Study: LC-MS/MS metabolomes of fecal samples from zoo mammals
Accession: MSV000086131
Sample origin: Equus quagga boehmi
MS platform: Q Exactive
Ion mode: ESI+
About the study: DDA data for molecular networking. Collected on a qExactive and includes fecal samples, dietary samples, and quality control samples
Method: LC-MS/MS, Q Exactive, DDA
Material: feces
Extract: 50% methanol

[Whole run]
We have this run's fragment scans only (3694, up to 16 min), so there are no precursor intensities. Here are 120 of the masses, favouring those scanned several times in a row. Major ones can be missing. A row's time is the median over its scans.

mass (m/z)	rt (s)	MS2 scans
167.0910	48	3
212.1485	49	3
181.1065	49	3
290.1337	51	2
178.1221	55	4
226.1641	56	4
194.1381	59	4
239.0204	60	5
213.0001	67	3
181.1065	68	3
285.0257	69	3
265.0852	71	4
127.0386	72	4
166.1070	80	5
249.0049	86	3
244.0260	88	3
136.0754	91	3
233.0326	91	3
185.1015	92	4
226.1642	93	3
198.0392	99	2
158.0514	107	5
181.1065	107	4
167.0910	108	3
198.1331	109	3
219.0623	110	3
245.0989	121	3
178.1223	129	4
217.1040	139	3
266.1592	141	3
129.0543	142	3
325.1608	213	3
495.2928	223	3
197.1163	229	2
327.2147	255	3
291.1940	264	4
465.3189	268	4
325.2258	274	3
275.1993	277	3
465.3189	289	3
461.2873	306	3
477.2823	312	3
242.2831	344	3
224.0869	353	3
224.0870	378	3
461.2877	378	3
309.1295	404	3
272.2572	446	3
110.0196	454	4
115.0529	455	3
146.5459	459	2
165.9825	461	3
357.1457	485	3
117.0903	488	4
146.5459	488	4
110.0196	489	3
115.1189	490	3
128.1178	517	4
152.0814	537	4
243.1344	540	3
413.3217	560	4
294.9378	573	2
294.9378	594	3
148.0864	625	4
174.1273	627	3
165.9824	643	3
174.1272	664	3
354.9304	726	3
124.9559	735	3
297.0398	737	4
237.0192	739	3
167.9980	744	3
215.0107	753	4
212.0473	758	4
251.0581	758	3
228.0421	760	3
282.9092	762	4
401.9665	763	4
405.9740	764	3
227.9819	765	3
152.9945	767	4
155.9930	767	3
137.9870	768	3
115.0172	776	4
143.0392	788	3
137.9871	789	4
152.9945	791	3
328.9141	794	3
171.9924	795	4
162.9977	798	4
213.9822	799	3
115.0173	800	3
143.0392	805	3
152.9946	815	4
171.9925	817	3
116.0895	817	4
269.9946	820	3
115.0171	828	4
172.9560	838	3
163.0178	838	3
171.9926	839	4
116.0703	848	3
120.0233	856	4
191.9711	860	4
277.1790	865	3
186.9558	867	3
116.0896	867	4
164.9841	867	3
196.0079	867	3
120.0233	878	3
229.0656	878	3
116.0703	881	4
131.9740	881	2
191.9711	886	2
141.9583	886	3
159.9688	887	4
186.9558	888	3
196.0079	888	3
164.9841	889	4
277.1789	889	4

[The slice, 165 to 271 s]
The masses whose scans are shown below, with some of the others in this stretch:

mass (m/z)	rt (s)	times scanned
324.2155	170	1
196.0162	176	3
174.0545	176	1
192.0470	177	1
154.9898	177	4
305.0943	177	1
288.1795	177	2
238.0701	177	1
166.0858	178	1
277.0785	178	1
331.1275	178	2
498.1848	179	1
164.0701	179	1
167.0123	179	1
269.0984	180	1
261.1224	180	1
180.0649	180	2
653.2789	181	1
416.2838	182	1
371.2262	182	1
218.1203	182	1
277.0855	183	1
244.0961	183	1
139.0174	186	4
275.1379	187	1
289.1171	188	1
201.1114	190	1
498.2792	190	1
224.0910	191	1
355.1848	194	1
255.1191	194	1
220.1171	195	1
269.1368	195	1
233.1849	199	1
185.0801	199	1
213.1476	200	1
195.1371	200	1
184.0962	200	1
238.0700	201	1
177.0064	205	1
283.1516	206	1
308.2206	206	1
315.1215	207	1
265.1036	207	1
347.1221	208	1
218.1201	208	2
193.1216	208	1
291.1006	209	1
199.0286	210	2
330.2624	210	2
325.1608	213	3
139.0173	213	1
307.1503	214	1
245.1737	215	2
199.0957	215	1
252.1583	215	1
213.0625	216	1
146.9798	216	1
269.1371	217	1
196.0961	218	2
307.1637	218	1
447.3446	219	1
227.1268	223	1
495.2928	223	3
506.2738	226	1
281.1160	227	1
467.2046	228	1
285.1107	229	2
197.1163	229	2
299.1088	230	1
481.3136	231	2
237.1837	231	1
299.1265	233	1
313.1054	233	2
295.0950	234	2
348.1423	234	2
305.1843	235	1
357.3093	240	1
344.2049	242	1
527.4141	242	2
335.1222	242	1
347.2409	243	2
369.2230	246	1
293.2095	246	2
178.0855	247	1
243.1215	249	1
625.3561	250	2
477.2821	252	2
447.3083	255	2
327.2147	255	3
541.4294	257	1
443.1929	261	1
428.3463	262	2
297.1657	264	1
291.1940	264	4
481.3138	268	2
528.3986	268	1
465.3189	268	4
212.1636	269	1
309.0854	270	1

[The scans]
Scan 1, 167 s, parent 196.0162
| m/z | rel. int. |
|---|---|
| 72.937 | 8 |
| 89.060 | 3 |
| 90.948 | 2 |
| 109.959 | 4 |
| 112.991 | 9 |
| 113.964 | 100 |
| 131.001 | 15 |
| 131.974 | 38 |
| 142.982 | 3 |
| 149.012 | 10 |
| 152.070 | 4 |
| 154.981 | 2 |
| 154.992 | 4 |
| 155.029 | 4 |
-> Likely inorganic or metal-containing ion. (p = 0.80)

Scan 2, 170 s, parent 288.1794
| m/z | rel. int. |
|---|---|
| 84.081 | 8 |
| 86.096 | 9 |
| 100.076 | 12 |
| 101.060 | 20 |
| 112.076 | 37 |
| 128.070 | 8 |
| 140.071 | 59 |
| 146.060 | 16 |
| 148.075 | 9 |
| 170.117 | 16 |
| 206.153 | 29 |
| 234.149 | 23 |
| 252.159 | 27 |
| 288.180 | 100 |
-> Ion C14H26NO5+, likely [M+H]+ of C14H25NO5; structure open. (p = 0.86).
Peak assignments: 84.081 C5H10N+; 86.096 C5H12N+; 100.076 C5H10NO+; 101.060 C5H9O2+; 112.076 C6H10NO+; 128.070 C6H10NO2+; 140.071 C7H10NO2+; 146.060 C9H8NO+; 148.075 C9H10NO+; 170.117 C9H16NO2+; 206.153 C13H20NO+; 234.149 C14H20NO2+ (loss of 3 H2O); 252.159 C14H22NO3+ (loss of 2 H2O); 288.180 C14H26NO5+ (precursor)

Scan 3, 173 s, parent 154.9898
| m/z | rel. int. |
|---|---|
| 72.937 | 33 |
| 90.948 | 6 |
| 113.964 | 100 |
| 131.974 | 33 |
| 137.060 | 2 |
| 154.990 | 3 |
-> Likely inorganic or metal-containing ion. (p = 0.80)

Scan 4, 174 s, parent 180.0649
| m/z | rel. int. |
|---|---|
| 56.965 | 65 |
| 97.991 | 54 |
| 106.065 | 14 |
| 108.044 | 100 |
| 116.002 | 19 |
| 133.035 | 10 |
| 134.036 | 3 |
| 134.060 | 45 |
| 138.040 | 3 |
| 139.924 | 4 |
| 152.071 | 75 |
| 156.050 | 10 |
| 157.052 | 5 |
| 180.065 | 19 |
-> Composition C9H10NO3+; not identified further. (p = 0.93).
Peak assignments: 106.065 C7H8N+ (loss of C2H2O3); 108.044 C6H6NO+ (loss of C3H4O2); 134.060 C8H8NO+ (loss of CH2O2); 152.071 C8H10NO2+ (loss of CO); 180.065 C9H10NO3+ (precursor)

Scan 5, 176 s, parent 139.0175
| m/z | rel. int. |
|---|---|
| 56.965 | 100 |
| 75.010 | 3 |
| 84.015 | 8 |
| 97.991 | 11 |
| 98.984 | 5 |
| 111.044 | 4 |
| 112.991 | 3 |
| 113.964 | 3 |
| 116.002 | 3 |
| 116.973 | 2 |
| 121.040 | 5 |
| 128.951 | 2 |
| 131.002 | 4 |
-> Likely calcium adduct ion: CaC4H7N2O+. (p = 0.92)

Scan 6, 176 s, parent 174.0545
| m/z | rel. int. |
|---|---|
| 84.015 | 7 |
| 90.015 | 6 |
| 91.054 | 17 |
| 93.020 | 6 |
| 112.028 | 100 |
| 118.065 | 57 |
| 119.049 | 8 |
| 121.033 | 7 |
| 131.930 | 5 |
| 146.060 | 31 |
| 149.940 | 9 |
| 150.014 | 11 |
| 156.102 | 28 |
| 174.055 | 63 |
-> Best ion formula, uncertain: C10H8NO2+.

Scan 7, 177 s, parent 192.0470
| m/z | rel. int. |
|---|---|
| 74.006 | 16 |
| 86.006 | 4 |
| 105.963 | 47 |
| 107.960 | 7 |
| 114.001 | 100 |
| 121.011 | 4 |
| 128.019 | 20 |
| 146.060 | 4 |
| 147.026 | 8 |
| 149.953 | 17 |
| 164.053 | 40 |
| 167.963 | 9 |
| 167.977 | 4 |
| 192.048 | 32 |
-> Best ion formula, uncertain: C10H10NOS+. The call may need more than this one scan. (p = 0.82).
Peak assignments: 74.006 C2H4NS+; 114.001 C4H4NOS+ (loss of C6H6); 146.060 C9H8NO+ (loss of CH2S); 147.026 C9H7S+ (loss of CH3NO); 164.053 C9H10NS+ (loss of CO); 192.048 C10H10NOS+ (precursor)

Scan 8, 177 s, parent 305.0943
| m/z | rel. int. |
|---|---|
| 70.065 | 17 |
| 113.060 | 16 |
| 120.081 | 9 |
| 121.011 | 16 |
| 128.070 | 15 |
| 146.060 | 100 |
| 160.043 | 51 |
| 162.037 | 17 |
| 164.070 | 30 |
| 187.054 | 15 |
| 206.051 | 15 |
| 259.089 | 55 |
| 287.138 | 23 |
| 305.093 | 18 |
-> Ion C15H17N2O3S+, likely [M+H]+ of C15H16N2O3S; structure open. (p = 0.79).
Structure candidates, most likely first: CC1(C)SC2C(N=Cc3ccccc3)C(=O)N2C1C(=O)O as [M+H]+ (in silico): 15%; CC1(C)SC2N(C(=O)C2(N)C(O)c2ccccc2)C1C(=O)O as [M+H-H2O]+: 7%; other: 78%
Peak assignments: 70.065 C4H8N+; 113.060 C6H9O2+; 120.081 C8H10N+; 121.011 C7H5S+; 128.070 C6H10NO2+; 146.060 C9H8NO+; 160.043 C6H10NO2S+; 162.037 C9H8NS+; 164.070 C9H10NO2+; 187.054 C7H11N2O2S+; 206.051 C10H10N2OS+•; 259.089 C14H15N2OS+ (loss of CH2O2); 305.093 C15H17N2O3S+ (precursor)

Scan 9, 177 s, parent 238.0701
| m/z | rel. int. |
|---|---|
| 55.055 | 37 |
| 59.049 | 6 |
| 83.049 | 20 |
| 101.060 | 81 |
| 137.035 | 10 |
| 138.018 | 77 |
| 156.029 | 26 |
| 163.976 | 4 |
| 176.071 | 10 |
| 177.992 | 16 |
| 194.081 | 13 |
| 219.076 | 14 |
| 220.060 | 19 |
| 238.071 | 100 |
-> Best ion formula, uncertain: C11H12NO5+. (p = 0.81).
Peak assignments: 55.055 C4H7+; 59.049 C3H7O+; 83.049 C5H7O+; 101.060 C5H9O2+; 138.018 C6H4NO3+; 156.029 C6H6NO4+ (loss of C5H6O); 176.071 C10H10NO2+ (loss of CH2O3); 194.081 C10H12NO3+ (loss of CO2); 220.060 C11H10NO4+ (loss of H2O); 238.071 C11H12NO5+ (precursor)

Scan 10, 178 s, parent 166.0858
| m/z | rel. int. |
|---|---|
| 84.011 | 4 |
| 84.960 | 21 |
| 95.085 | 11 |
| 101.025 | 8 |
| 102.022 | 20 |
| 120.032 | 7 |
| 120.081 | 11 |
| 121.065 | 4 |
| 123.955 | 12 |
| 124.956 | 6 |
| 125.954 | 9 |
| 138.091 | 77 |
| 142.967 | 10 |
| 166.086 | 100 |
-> Best ion formula, uncertain: C9H12NO2+. (p = 0.56).
Peak assignments: 95.085 C7H11+ (loss of C2HNO2); 120.081 C8H10N+ (loss of CH2O2); 121.065 C8H9O+ (loss of CH3NO); 138.091 C8H12NO+ (loss of CO); 166.086 C9H12NO2+ (precursor)

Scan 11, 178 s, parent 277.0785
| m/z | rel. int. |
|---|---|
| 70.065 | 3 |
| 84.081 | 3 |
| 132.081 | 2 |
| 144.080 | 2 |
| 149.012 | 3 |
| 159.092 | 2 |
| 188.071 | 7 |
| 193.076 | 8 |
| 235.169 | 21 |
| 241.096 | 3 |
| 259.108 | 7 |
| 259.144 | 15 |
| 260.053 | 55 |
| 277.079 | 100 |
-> Composition C11H14N2NaO5+; not identified further. This ion alone may not settle the call. (p = 0.98).
Peak assignments: 70.065 C4H8N+; 84.081 C5H10N+; 132.081 C9H10N+; 144.080 C10H10N+; 159.092 C10H11N2+; 188.071 C11H10NO2+; 260.053 C11H11NNaO5+ (loss of NH3); 277.079 C11H14N2NaO5+ (precursor)

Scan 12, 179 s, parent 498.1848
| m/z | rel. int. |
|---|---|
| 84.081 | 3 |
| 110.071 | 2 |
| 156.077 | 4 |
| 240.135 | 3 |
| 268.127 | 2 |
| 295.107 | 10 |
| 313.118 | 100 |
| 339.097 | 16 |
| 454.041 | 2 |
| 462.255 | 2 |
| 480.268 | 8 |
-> Tentative formulas, best first: C25H28N3O8+ 0.38.

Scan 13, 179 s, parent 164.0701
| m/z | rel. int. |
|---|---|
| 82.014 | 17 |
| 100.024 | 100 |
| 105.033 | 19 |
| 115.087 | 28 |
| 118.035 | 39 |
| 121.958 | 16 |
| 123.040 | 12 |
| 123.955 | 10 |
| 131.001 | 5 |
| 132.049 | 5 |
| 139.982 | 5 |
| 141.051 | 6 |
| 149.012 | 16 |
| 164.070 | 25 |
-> Best ion formula, uncertain: C9H10NO2+. Possibly formed in the source. Much of the strong signal is not assigned to this ion.

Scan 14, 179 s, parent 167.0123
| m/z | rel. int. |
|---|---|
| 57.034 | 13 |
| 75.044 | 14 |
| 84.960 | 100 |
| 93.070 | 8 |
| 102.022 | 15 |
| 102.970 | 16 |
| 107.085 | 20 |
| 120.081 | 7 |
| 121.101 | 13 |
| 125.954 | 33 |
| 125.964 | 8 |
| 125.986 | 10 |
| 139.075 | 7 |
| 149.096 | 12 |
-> Likely inorganic or metal-containing ion. A better scan would help confirm this. (p = 0.78)

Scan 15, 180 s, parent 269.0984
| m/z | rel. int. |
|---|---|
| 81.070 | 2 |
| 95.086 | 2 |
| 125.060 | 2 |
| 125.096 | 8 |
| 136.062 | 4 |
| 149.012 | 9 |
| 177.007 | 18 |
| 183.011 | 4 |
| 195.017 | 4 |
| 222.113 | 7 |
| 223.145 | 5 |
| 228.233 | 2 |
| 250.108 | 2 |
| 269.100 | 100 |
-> Best ion formula, uncertain: C11H18NaO6+. This ion alone may not settle the call.

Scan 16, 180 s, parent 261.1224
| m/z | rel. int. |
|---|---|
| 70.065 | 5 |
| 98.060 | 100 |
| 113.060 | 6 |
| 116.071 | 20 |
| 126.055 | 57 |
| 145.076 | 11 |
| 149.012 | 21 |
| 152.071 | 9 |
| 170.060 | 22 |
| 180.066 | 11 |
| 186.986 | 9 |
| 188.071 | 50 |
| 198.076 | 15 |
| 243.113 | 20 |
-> Composition C14H17N2O3+; not identified further. (p = 0.93).
Peak assignments: 70.065 C4H8N+; 98.060 C5H8NO+; 113.060 C6H9O2+; 116.071 C5H10NO2+; 126.055 C6H8NO2+; 145.076 C9H9N2+; 152.071 C8H10NO2+; 170.060 C11H8NO+ (loss of C3H9NO2); 180.066 C9H10NO3+ (loss of C5H7N); 188.071 C11H10NO2+ (loss of C3H7NO); 243.113 C14H15N2O2+ (loss of H2O)

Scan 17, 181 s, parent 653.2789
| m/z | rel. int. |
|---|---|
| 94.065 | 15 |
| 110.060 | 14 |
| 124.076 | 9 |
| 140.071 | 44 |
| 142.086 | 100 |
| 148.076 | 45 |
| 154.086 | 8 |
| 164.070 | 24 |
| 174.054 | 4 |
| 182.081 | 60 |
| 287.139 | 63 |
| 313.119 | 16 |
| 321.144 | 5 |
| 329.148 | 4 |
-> Best ion formula, uncertain: C33H41N4O10+. (p = 0.52).
Peak assignments: 94.065 C6H8N+; 110.060 C6H8NO+; 124.076 C7H10NO+; 140.071 C7H10NO2+; 142.086 C7H12NO2+; 148.076 C9H10NO+; 154.086 C8H12NO2+; 164.070 C9H10NO2+; 174.054 C10H8NO2+; 182.081 C9H12NO3+; 287.139 C16H19N2O3+; 313.119 C17H17N2O4+; 321.144 C16H21N2O5+; 329.148 C18H21N2O4+

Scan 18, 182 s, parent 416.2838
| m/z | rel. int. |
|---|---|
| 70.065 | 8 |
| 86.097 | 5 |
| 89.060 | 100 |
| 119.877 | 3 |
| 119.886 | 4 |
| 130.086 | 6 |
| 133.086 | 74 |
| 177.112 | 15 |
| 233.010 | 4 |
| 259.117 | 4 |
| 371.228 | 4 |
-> Ion C18H42NO9+, likely [M+NH4]+ of C18H38O9; structure open. (p = 0.81).
Structure candidates for C18H38O9 [M+NH4]+, most likely first: 3,6,9,12,15,18,21,24-octaoxahexacosan-1-ol, CCOCCOCCOCCOCCOCCOCCOCCOCCO: 41%; other: 59%
Peak assignments: 89.060 C4H9O2+; 133.086 C6H13O3+; 177.112 C8H17O4+; 371.228 C16H35O9+ (loss of C2H7N)

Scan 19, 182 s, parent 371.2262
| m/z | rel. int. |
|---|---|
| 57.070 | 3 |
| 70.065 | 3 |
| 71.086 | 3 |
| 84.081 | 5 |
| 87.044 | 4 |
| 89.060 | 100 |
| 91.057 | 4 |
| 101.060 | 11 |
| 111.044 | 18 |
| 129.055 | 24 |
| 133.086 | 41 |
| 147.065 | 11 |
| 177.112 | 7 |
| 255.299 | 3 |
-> [M+H]+ of C16H34O9, probably Octaethylene glycol, OCCOCCOCCOCCOCCOCCOCCOCCO. (p = 0.85).
Structure candidates for C16H34O9 [M+H]+, most likely first: Octaethylene glycol, OCCOCCOCCOCCOCCOCCOCCOCCO: 85%; other: 15%
Peak assignments: 89.060 C4H9O2+ from *CCOCCO; 101.060 C5H9O2+; 111.044 C6H7O2+; 129.055 C6H9O3+; 133.086 C6H13O3+ from *CCOCCOCCO; 147.065 C6H11O4+; 177.112 C8H17O4+ from *CCOCCOCCOCCO

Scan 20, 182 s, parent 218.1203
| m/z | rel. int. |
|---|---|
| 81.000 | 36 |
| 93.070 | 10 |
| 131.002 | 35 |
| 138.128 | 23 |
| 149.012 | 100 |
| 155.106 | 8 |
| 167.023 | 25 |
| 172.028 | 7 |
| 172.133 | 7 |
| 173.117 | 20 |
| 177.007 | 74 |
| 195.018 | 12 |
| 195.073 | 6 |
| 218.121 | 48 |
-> Best ion formula, uncertain: C10H20NO2S+. Much of the strong signal is not assigned to this ion.

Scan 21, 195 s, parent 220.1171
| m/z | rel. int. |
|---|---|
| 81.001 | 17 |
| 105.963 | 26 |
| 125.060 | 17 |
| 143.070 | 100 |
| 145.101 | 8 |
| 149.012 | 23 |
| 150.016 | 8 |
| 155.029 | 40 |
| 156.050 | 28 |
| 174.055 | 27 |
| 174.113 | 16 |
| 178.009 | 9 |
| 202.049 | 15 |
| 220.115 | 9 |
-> Ion C9H18NO5+, likely [M+NH4]+ of C9H14O5; structure open.

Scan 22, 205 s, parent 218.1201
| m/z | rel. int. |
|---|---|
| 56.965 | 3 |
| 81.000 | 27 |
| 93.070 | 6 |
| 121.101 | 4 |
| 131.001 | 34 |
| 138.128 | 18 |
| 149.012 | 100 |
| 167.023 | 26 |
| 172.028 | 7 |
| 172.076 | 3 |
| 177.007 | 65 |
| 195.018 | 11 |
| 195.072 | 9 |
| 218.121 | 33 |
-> Best ion formula, uncertain: C10H20NO2S+. Much of the strong signal is not assigned to this ion.

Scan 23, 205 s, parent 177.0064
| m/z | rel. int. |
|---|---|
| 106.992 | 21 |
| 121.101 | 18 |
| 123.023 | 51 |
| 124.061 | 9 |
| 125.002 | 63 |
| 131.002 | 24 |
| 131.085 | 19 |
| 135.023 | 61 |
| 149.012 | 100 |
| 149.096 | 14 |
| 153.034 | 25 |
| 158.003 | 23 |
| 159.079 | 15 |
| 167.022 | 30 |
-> Likely calcium adduct ion: CaC5H8NO2Na+. (p = 0.93)

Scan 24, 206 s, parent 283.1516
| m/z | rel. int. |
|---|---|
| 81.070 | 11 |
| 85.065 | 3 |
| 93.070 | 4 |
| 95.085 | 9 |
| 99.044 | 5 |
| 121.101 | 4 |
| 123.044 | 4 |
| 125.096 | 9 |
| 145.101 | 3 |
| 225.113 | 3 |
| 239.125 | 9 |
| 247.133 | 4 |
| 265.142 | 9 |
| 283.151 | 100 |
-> Losses from the precursor: H2O to 265.142. Low-mass fragments fit 145.101 C11H13+, 125.096 C8H13O+, 121.101 C9H13+, 99.044 C5H7O2+, 95.085 C7H11+, 93.070 C7H9+, 85.065 C5H9O+, 81.070 C6H9+.

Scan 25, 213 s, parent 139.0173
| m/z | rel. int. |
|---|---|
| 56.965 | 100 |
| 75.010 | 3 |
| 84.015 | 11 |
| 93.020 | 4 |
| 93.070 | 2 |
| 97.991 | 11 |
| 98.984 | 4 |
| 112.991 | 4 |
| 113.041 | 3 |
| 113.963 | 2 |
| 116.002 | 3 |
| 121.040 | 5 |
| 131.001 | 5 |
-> Likely calcium adduct ion: CaC4H7N2O+. (p = 0.92)

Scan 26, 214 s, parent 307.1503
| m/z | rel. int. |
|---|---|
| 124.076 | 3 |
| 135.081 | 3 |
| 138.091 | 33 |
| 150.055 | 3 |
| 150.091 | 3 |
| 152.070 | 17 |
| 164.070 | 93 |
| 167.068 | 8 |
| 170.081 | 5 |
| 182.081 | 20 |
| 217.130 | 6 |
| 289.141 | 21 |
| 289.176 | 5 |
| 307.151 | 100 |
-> Best ion formula, uncertain: C15H24NaO5+. This ion alone may not settle the call. Much of the strong signal is not assigned to this ion.

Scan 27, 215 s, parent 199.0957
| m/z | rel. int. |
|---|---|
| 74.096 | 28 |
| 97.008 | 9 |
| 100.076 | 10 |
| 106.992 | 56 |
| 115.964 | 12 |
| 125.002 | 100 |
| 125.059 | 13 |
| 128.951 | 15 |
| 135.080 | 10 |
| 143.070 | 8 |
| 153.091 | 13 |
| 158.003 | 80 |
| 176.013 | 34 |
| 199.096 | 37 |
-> Best ion formula, uncertain: C10H15O4+. This ion alone may not settle the call. Much of the strong signal is not assigned to this ion.

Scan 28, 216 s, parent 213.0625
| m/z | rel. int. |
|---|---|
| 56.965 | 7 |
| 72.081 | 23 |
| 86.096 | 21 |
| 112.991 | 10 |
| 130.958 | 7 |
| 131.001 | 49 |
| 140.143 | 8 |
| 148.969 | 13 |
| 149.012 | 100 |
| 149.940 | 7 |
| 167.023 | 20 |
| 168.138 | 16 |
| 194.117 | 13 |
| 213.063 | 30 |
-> Low-mass fragments fit 72.081 C4H10N+.

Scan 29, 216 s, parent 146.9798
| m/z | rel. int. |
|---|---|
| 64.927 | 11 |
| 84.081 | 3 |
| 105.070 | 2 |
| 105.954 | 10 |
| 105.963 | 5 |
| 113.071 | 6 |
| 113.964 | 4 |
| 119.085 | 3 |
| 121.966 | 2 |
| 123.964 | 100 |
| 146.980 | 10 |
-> Likely inorganic or metal-containing ion. (p = 0.80)

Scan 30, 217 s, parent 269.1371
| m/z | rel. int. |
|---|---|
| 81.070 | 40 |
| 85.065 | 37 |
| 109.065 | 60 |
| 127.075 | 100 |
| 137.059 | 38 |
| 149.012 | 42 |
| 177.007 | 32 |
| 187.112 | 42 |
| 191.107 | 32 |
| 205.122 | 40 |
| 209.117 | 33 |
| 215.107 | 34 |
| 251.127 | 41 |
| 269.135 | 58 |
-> Losses from the precursor: H2O to 251.127, 3 H2O to 215.107, C2H4O2 to 209.117, CH2O2 + H2O to 205.122. Low-mass fragments fit 127.075 C7H11O2+, 109.065 C7H9O+, 85.065 C5H9O+, 81.070 C6H9+.

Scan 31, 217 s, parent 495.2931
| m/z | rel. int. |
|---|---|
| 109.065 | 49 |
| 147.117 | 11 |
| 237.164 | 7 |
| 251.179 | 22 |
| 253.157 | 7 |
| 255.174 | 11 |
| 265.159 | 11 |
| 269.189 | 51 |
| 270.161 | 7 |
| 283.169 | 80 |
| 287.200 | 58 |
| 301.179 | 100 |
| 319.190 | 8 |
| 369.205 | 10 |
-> Ion C27H43O8+, likely [M+H]+ of C27H42O8; structure open. (p = 0.74).
Peak assignments: 109.065 C7H9O+; 147.117 C11H15+; 237.164 C18H21+; 251.179 C19H23+; 255.174 C18H23O+; 265.159 C19H21O+; 269.189 C19H25O+; 287.200 C19H27O2+; 301.179 C19H25O3+; 319.190 C19H27O4+

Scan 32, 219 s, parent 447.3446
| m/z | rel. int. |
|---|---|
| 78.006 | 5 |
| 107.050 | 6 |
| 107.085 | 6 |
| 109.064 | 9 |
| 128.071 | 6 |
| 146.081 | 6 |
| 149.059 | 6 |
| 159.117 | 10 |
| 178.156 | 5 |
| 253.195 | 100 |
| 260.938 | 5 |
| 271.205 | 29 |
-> Best ion formula, uncertain: C28H47O4+. Much of the strong signal is not assigned to this ion.

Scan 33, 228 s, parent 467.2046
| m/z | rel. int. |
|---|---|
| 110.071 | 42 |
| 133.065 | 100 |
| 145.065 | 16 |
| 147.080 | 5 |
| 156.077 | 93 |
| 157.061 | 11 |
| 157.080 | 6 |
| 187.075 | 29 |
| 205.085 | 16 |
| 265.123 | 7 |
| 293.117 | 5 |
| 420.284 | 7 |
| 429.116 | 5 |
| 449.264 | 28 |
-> Low-mass fragments fit 157.061 C6H9N2O3+, 156.077 C6H10N3O2+, 110.071 C5H8N3+. Commonly read as 110.071 (histidine immonium), though other structures fit.

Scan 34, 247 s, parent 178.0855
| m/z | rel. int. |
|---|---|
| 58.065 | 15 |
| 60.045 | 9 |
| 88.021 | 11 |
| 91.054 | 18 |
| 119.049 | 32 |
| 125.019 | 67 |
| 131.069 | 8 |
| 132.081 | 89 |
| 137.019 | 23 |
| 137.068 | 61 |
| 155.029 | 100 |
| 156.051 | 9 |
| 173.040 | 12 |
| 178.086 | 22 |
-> Ion C10H12NO2+, likely [M+H]+ of C10H11NO2; structure open.

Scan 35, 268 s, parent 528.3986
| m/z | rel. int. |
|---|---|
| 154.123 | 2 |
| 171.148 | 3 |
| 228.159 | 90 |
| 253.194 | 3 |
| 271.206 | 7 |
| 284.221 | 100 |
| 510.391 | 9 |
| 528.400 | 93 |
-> Ion C28H54N3O6+, likely [M+H]+ of C28H53N3O6; structure open. (p = 0.89).
Peak assignments: 228.159 C12H22NO3+; 271.206 C19H27O+; 284.221 C16H30NO3+; 510.391 C28H52N3O5+ (loss of H2O); 528.400 C28H54N3O6+ (precursor)

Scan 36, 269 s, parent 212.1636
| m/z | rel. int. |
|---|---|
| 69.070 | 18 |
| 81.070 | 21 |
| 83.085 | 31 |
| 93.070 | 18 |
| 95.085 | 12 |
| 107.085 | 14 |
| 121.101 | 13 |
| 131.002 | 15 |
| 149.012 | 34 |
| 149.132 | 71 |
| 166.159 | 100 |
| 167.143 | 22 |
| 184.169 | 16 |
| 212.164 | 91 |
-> Composition C12H22NO2+; not identified further. (p = 1.00).
Peak assignments: 69.070 C5H9+; 81.070 C6H9+; 83.085 C6H11+; 93.070 C7H9+; 95.085 C7H11+; 107.085 C8H11+; 121.101 C9H13+ (loss of C3H9NO2); 149.132 C11H17+ (loss of CH5NO2); 166.159 C11H20N+ (loss of CH2O2); 167.143 C11H19O+ (loss of CH3NO); 184.169 C11H22NO+ (loss of CO); 212.164 C12H22NO2+ (precursor)

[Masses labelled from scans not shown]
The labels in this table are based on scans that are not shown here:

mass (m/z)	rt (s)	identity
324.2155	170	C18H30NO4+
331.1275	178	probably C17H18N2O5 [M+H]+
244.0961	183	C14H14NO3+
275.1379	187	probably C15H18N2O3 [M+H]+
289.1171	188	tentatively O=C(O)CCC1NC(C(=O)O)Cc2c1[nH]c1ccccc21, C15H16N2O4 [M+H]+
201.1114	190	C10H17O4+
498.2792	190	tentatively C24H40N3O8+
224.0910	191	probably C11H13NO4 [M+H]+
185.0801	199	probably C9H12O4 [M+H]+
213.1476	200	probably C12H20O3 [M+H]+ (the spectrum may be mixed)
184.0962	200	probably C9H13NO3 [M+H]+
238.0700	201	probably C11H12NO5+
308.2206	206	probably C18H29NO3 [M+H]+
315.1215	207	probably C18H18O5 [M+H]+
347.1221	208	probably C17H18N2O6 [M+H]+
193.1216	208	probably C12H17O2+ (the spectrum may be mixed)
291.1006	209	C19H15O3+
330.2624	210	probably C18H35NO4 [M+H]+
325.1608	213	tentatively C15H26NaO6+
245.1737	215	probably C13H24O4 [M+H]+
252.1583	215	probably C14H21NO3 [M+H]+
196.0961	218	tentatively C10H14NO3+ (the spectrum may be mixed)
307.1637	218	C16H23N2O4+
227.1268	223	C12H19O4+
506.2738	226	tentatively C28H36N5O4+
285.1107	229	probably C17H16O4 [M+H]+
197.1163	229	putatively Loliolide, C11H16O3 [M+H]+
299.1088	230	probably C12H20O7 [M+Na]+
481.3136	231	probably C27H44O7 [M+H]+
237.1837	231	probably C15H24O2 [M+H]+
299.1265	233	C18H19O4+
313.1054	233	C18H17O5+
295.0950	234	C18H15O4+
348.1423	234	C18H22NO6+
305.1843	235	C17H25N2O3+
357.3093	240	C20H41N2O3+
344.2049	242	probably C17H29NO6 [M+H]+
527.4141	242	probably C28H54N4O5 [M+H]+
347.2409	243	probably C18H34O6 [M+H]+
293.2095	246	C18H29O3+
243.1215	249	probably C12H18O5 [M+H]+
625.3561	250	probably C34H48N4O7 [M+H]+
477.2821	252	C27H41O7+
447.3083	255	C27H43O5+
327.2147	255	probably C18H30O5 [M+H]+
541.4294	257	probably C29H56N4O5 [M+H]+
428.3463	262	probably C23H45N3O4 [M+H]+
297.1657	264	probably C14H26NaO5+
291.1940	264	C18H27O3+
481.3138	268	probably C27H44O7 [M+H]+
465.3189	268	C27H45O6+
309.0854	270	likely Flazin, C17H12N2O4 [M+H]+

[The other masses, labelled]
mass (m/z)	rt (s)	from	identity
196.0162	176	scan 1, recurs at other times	probably an inorganic or metal-containing ion (perhaps background, or a peak's tail)
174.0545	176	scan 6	tentatively C10H8NO2+
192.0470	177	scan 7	tentatively C10H10NOS+
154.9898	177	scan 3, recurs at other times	probably an inorganic or metal-containing ion (perhaps background, or a peak's tail)
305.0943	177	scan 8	probably C15H16N2O3S [M+H]+
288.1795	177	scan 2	probably C14H25NO5 [M+H]+
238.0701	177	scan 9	tentatively C11H12NO5+
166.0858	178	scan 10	tentatively C9H12NO2+
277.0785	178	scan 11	probably C11H14N2NaO5+
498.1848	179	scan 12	unknown
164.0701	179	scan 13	tentatively C9H10NO2+ (the spectrum may be mixed)
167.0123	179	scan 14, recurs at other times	probably an inorganic or metal-containing ion (perhaps background, or a peak's tail)
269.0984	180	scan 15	tentatively C11H18NaO6+
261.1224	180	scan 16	C14H17N2O3+
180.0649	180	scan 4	C9H10NO3+
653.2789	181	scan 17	tentatively C33H41N4O10+
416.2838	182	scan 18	probably C18H38O9 [M+NH4]+, in a PEG-type series, so probably a contaminant
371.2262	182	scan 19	likely Octaethylene glycol, C16H34O9 [M+H]+, usually a lab contaminant
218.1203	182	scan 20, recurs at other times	tentatively C10H20NO2S+ (the spectrum may be mixed) (perhaps background, or a peak's tail)
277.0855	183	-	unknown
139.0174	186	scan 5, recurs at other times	probably a calcium adduct ion (perhaps background, or a peak's tail)
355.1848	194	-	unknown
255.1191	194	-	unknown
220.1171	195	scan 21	probably C9H14O5 [M+NH4]+
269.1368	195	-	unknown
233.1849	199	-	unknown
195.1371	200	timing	probably [M+H-H2O]+ of the molecule that gives 213.1476 (C12H20O3)
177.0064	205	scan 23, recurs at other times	probably a calcium adduct ion (perhaps background, or a peak's tail)
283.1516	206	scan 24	unknown
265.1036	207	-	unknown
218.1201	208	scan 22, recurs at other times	tentatively C10H20NO2S+ (the spectrum may be mixed) (perhaps background, or a peak's tail)
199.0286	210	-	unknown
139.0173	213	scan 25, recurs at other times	probably a calcium adduct ion (perhaps background, or a peak's tail)
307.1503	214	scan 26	tentatively C15H24NaO5+ (the spectrum may be mixed)
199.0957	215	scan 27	tentatively C10H15O4+ (the spectrum may be mixed)
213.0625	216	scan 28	unknown
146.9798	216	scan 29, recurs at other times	probably an inorganic or metal-containing ion (perhaps background, or a peak's tail)
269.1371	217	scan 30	unknown
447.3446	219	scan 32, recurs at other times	tentatively C28H47O4+ (the spectrum may be mixed) (perhaps background, or a peak's tail)
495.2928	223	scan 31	probably C27H42O8 [M+H]+
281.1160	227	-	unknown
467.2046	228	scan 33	unknown
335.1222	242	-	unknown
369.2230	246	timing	probably [M+Na]+ of the molecule that gives 347.2409 (C18H34O6)
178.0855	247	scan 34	probably C10H11NO2 [M+H]+
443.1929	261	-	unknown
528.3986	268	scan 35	probably C28H53N3O6 [M+H]+
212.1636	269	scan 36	C12H22NO2+

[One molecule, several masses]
- At 200 s, 2 masses probably come from one molecule, C12H20O3: 213.1476 [M+H]+ and 195.1371 [M+H-H2O]+.
- At 243 s, 2 masses probably come from one molecule, C18H34O6: 347.2409 [M+H]+ and 369.2230 [M+Na]+.